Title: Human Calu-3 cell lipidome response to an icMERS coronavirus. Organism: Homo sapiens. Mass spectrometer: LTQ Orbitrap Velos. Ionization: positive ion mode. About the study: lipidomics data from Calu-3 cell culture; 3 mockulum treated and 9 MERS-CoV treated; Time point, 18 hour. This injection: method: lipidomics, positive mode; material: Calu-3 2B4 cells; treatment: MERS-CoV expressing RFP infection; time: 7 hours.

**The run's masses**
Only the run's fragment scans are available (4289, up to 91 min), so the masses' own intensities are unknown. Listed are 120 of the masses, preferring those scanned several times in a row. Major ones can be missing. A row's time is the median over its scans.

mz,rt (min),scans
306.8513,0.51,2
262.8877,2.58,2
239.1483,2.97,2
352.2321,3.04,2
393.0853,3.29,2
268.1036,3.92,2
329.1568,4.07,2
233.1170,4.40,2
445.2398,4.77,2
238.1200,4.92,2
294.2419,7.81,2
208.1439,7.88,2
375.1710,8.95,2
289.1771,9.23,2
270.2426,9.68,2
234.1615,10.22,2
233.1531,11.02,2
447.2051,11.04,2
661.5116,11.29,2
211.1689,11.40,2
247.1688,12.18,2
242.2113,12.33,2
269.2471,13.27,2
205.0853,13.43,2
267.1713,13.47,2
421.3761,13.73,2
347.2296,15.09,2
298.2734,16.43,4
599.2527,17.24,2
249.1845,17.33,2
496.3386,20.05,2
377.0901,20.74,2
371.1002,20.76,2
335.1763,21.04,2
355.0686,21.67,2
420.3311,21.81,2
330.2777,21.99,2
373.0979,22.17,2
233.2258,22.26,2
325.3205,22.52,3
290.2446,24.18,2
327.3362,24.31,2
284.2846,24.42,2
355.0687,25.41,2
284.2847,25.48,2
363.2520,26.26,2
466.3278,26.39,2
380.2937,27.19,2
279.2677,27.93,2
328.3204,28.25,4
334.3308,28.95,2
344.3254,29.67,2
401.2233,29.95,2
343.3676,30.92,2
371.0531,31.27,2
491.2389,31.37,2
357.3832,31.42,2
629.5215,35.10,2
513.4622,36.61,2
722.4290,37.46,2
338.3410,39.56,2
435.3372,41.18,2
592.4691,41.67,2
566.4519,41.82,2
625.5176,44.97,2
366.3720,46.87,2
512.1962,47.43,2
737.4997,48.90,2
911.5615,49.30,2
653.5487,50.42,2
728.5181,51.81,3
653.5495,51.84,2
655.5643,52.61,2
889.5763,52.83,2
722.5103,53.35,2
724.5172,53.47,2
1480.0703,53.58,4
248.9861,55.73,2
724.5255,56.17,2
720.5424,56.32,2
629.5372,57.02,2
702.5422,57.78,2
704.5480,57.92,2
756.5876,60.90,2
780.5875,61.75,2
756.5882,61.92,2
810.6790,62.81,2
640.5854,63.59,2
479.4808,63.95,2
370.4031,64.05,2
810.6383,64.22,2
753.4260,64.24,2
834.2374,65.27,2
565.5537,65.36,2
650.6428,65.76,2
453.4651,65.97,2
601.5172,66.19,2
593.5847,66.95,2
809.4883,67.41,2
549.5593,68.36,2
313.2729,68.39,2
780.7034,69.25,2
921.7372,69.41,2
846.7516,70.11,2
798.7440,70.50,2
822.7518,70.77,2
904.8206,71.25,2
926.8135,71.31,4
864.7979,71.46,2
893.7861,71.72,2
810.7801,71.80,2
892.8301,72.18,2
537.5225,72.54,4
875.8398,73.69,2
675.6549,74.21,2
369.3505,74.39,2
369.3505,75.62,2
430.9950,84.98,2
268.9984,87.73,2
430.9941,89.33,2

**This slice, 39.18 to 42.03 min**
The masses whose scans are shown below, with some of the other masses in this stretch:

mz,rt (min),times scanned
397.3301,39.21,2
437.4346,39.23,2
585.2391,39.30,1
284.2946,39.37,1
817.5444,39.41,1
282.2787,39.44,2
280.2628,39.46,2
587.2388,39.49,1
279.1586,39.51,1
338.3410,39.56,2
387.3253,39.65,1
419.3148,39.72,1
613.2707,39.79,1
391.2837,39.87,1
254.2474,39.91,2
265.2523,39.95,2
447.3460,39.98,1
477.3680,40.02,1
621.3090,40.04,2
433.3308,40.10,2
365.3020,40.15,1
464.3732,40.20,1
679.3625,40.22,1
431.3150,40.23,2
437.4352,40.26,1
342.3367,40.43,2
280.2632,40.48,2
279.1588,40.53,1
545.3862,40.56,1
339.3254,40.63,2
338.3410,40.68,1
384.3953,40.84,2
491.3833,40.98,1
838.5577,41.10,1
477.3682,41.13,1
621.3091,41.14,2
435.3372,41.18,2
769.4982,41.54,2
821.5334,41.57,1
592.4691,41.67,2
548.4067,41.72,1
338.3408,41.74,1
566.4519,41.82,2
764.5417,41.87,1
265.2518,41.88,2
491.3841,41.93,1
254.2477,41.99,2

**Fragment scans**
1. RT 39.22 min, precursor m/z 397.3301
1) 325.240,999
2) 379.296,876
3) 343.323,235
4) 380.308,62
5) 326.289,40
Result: The ion is C24H45O4+. A better scan would help confirm this.

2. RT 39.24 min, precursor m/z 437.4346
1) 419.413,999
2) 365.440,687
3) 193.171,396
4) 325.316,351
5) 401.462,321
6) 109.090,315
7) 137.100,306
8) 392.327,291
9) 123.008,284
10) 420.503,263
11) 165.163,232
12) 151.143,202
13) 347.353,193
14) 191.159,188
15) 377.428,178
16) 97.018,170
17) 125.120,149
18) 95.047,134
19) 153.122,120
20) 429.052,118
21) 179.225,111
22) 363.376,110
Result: Ion formula probably C29H57O2+. A better scan would help confirm this. Some main peaks are unassigned, so the spectrum may be mixed.

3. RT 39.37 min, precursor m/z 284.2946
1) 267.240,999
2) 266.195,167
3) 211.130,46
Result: Ion formula probably C18H38NO+.

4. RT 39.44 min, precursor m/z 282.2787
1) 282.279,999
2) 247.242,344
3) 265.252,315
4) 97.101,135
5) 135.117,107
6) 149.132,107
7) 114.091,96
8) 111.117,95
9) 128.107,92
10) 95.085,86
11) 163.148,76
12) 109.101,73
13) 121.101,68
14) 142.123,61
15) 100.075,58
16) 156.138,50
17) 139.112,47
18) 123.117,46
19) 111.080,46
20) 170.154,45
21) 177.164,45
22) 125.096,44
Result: A weak lead: FA 18:1 amide, C18H35NO, [M+H]+.
Peaks: 282.279 precursor; 265.252 C18H33O+; 247.242 C18H31+; 170.154 C10H20NO+; 156.138 C9H18NO+; 149.132 C11H17+; 142.123 C8H16NO+; 139.112 C9H15O+; 135.117 C10H15+; 128.107 C7H14NO+; 125.096 C8H13O+; 123.117 C9H15+; 121.101 C9H13+; 114.091 C6H12NO+; 111.117 C8H15+; 111.080 C7H11O+; 109.101 C8H13+; 100.075 C5H10NO+; 97.101 C7H13+; 95.085 C7H11+

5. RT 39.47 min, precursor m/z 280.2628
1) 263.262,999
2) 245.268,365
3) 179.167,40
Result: The ion is C18H34NO+. A better scan would help confirm this.

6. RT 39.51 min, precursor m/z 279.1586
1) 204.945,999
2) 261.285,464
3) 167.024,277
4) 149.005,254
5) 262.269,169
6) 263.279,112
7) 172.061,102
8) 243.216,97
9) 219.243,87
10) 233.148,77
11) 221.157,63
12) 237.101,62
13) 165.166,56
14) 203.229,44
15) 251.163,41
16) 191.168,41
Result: The ion is C16H23O4+. A better scan would help confirm this. Some main peaks are unassigned, so the spectrum may be mixed.

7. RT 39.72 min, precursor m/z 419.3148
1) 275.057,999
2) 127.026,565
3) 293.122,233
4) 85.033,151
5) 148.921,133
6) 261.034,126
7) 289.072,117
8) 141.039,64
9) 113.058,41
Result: Ion formula probably C26H43O4+. A better scan would help confirm this. Some main peaks are unassigned, so the spectrum may be mixed.

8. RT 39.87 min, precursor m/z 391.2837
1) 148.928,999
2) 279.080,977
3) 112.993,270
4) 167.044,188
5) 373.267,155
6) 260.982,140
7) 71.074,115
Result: Ion formula probably C24H39O4+. A better scan would help confirm this. Some main peaks are unassigned, so the spectrum may be mixed.

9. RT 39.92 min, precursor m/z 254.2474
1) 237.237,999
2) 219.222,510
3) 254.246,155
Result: The ion is C16H32NO+. A better scan would help confirm this. Some main peaks are unassigned, so the spectrum may be mixed.

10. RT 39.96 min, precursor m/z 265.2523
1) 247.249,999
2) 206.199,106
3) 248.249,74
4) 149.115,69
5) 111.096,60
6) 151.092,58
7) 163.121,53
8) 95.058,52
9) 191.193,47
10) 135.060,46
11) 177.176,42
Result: The ion is C18H33O+. A better scan would help confirm this. Some main peaks are unassigned, so the spectrum may be mixed.

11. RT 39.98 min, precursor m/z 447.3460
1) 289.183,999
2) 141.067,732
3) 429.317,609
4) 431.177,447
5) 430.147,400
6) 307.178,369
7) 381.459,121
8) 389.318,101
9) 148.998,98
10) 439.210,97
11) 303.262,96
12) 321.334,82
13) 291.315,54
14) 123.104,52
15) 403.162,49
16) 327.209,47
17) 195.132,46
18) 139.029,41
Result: Ion formula probably C28H47O4+. Some main peaks are unassigned, so the spectrum may be mixed.

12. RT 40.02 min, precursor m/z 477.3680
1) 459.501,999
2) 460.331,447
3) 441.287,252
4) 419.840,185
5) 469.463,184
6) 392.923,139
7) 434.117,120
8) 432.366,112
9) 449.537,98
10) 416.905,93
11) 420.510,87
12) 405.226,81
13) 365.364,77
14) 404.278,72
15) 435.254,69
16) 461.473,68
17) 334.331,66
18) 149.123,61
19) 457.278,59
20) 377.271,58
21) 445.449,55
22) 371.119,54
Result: Ion formula probably C28H49N2O4+. A better scan would help confirm this.

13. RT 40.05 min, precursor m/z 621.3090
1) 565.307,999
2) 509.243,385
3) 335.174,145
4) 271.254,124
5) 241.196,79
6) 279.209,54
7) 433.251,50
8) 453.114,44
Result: The ion is C33H51O7P2+. A better scan would help confirm this.

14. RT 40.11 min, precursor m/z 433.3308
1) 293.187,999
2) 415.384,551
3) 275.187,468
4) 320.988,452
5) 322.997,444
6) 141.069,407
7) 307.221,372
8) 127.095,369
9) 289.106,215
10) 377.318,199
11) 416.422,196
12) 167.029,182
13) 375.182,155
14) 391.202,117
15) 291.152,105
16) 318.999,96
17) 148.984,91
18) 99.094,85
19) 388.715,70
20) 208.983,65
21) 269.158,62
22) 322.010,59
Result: Ion formula probably C27H45O4+. A better scan would help confirm this. Some main peaks are unassigned, so the spectrum may be mixed.

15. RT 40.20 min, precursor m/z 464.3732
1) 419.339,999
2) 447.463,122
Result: Ion formula probably C28H50NO4+.
Peaks: 419.339 C26H45NO3+•

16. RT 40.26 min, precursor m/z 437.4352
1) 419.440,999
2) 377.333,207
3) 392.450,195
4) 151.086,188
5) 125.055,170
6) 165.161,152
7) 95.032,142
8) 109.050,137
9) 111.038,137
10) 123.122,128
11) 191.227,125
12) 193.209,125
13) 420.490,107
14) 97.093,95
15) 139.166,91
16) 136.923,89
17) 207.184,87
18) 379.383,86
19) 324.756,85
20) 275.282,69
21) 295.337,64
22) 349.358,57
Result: Ion formula probably C29H57O2+. A better scan would help confirm this. Some main peaks are unassigned, so the spectrum may be mixed.

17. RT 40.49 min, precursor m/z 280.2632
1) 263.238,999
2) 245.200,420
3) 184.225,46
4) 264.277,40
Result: Ion formula probably C18H34NO+.
Peaks: 263.238 C18H31O+

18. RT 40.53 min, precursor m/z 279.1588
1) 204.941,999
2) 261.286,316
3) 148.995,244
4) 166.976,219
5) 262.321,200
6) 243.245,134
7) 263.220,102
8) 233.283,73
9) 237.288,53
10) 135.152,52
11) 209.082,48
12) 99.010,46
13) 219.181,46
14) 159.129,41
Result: The ion is C16H23O4+. A better scan would help confirm this. Some main peaks are unassigned, so the spectrum may be mixed.

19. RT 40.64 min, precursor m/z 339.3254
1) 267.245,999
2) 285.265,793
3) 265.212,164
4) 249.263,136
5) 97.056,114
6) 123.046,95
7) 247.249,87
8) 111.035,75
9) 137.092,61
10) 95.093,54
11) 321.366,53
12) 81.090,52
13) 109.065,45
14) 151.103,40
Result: The ion is C22H43O2+. A better scan would help confirm this. Some main peaks are unassigned, so the spectrum may be mixed.

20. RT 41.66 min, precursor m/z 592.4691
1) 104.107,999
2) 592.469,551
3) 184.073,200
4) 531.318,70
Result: Likely formula C32H66NO6P ([M+H]+, ion C32H67NO6P+).
Peaks: 592.469 precursor; 184.073 C5H15NO4P+; 104.107 C5H14NO+

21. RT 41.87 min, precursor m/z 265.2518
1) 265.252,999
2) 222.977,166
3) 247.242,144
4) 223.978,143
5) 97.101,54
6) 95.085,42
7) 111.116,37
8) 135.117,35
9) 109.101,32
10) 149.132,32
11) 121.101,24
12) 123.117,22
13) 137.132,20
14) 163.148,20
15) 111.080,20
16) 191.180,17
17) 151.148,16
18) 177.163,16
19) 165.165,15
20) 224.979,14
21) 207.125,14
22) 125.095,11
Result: The ion is C18H33O+.
Peaks: 265.252 precursor; 247.242 C18H31+; 191.180 C14H23+; 177.163 C13H21+; 163.148 C12H19+; 151.148 C11H19+; 149.132 C11H17+; 137.132 C10H17+; 135.117 C10H15+; 125.095 C8H13O+; 123.117 C9H15+; 121.101 C9H13+; 111.116 C8H15+; 111.080 C7H11O+; 109.101 C8H13+; 97.101 C7H13+; 95.085 C7H11+

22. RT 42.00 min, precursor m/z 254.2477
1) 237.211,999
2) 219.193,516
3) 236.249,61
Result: The ion is C16H32NO+. A better scan would help confirm this.

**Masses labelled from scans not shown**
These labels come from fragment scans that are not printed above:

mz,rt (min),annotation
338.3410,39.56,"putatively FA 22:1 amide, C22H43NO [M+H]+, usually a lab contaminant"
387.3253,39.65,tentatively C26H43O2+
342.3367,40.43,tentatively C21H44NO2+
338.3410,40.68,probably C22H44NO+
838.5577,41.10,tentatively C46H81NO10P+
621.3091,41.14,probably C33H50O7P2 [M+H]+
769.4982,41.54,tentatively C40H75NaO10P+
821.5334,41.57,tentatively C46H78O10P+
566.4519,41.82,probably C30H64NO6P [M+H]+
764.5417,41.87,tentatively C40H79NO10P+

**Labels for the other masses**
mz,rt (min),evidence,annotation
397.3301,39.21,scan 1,probably C24H45O4+
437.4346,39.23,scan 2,tentatively C29H57O2+ (the spectrum may be mixed)
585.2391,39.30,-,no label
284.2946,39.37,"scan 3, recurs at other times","tentatively C18H38NO+ (perhaps background, or a peak's tail)"
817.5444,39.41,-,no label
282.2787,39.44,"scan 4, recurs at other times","tentatively FA 18:1 amide, C18H35NO [M+H]+, usually a lab contaminant (perhaps background, or a peak's tail)"
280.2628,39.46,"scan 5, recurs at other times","probably C18H34NO+ (perhaps background, or a peak's tail)"
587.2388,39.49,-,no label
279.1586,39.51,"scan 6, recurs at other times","probably C16H23O4+ (the spectrum may be mixed) (perhaps background, or a peak's tail)"
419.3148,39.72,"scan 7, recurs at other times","tentatively C26H43O4+ (the spectrum may be mixed) (perhaps background, or a peak's tail)"
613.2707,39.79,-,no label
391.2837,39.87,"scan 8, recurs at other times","tentatively C24H39O4+ (the spectrum may be mixed) (perhaps background, or a peak's tail)"
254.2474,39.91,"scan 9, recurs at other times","probably C16H32NO+ (the spectrum may be mixed) (perhaps background, or a peak's tail)"
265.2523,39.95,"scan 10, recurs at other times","probably C18H33O+ (the spectrum may be mixed) (perhaps background, or a peak's tail)"
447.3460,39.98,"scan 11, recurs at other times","tentatively C28H47O4+ (the spectrum may be mixed) (perhaps background, or a peak's tail)"
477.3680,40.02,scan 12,tentatively C28H49N2O4+
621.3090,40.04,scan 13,probably C33H51O7P2+
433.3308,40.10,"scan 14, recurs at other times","tentatively C27H45O4+ (the spectrum may be mixed) (perhaps background, or a peak's tail)"
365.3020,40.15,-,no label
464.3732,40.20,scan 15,tentatively C28H50NO4+
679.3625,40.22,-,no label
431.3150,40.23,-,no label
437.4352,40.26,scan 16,tentatively C29H57O2+ (the spectrum may be mixed)
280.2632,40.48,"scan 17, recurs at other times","tentatively C18H34NO+ (perhaps background, or a peak's tail)"
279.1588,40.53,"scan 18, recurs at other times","probably C16H23O4+ (the spectrum may be mixed) (perhaps background, or a peak's tail)"
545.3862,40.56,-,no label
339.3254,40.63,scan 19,probably C22H43O2+ (the spectrum may be mixed)
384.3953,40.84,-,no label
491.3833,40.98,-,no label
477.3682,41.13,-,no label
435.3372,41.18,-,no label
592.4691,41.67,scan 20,probably C32H66NO6P [M+H]+
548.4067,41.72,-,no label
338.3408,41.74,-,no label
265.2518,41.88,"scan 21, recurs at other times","C18H33O+ (perhaps background, or a peak's tail)"
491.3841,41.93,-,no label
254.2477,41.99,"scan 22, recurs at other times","probably C16H32NO+ (perhaps background, or a peak's tail)"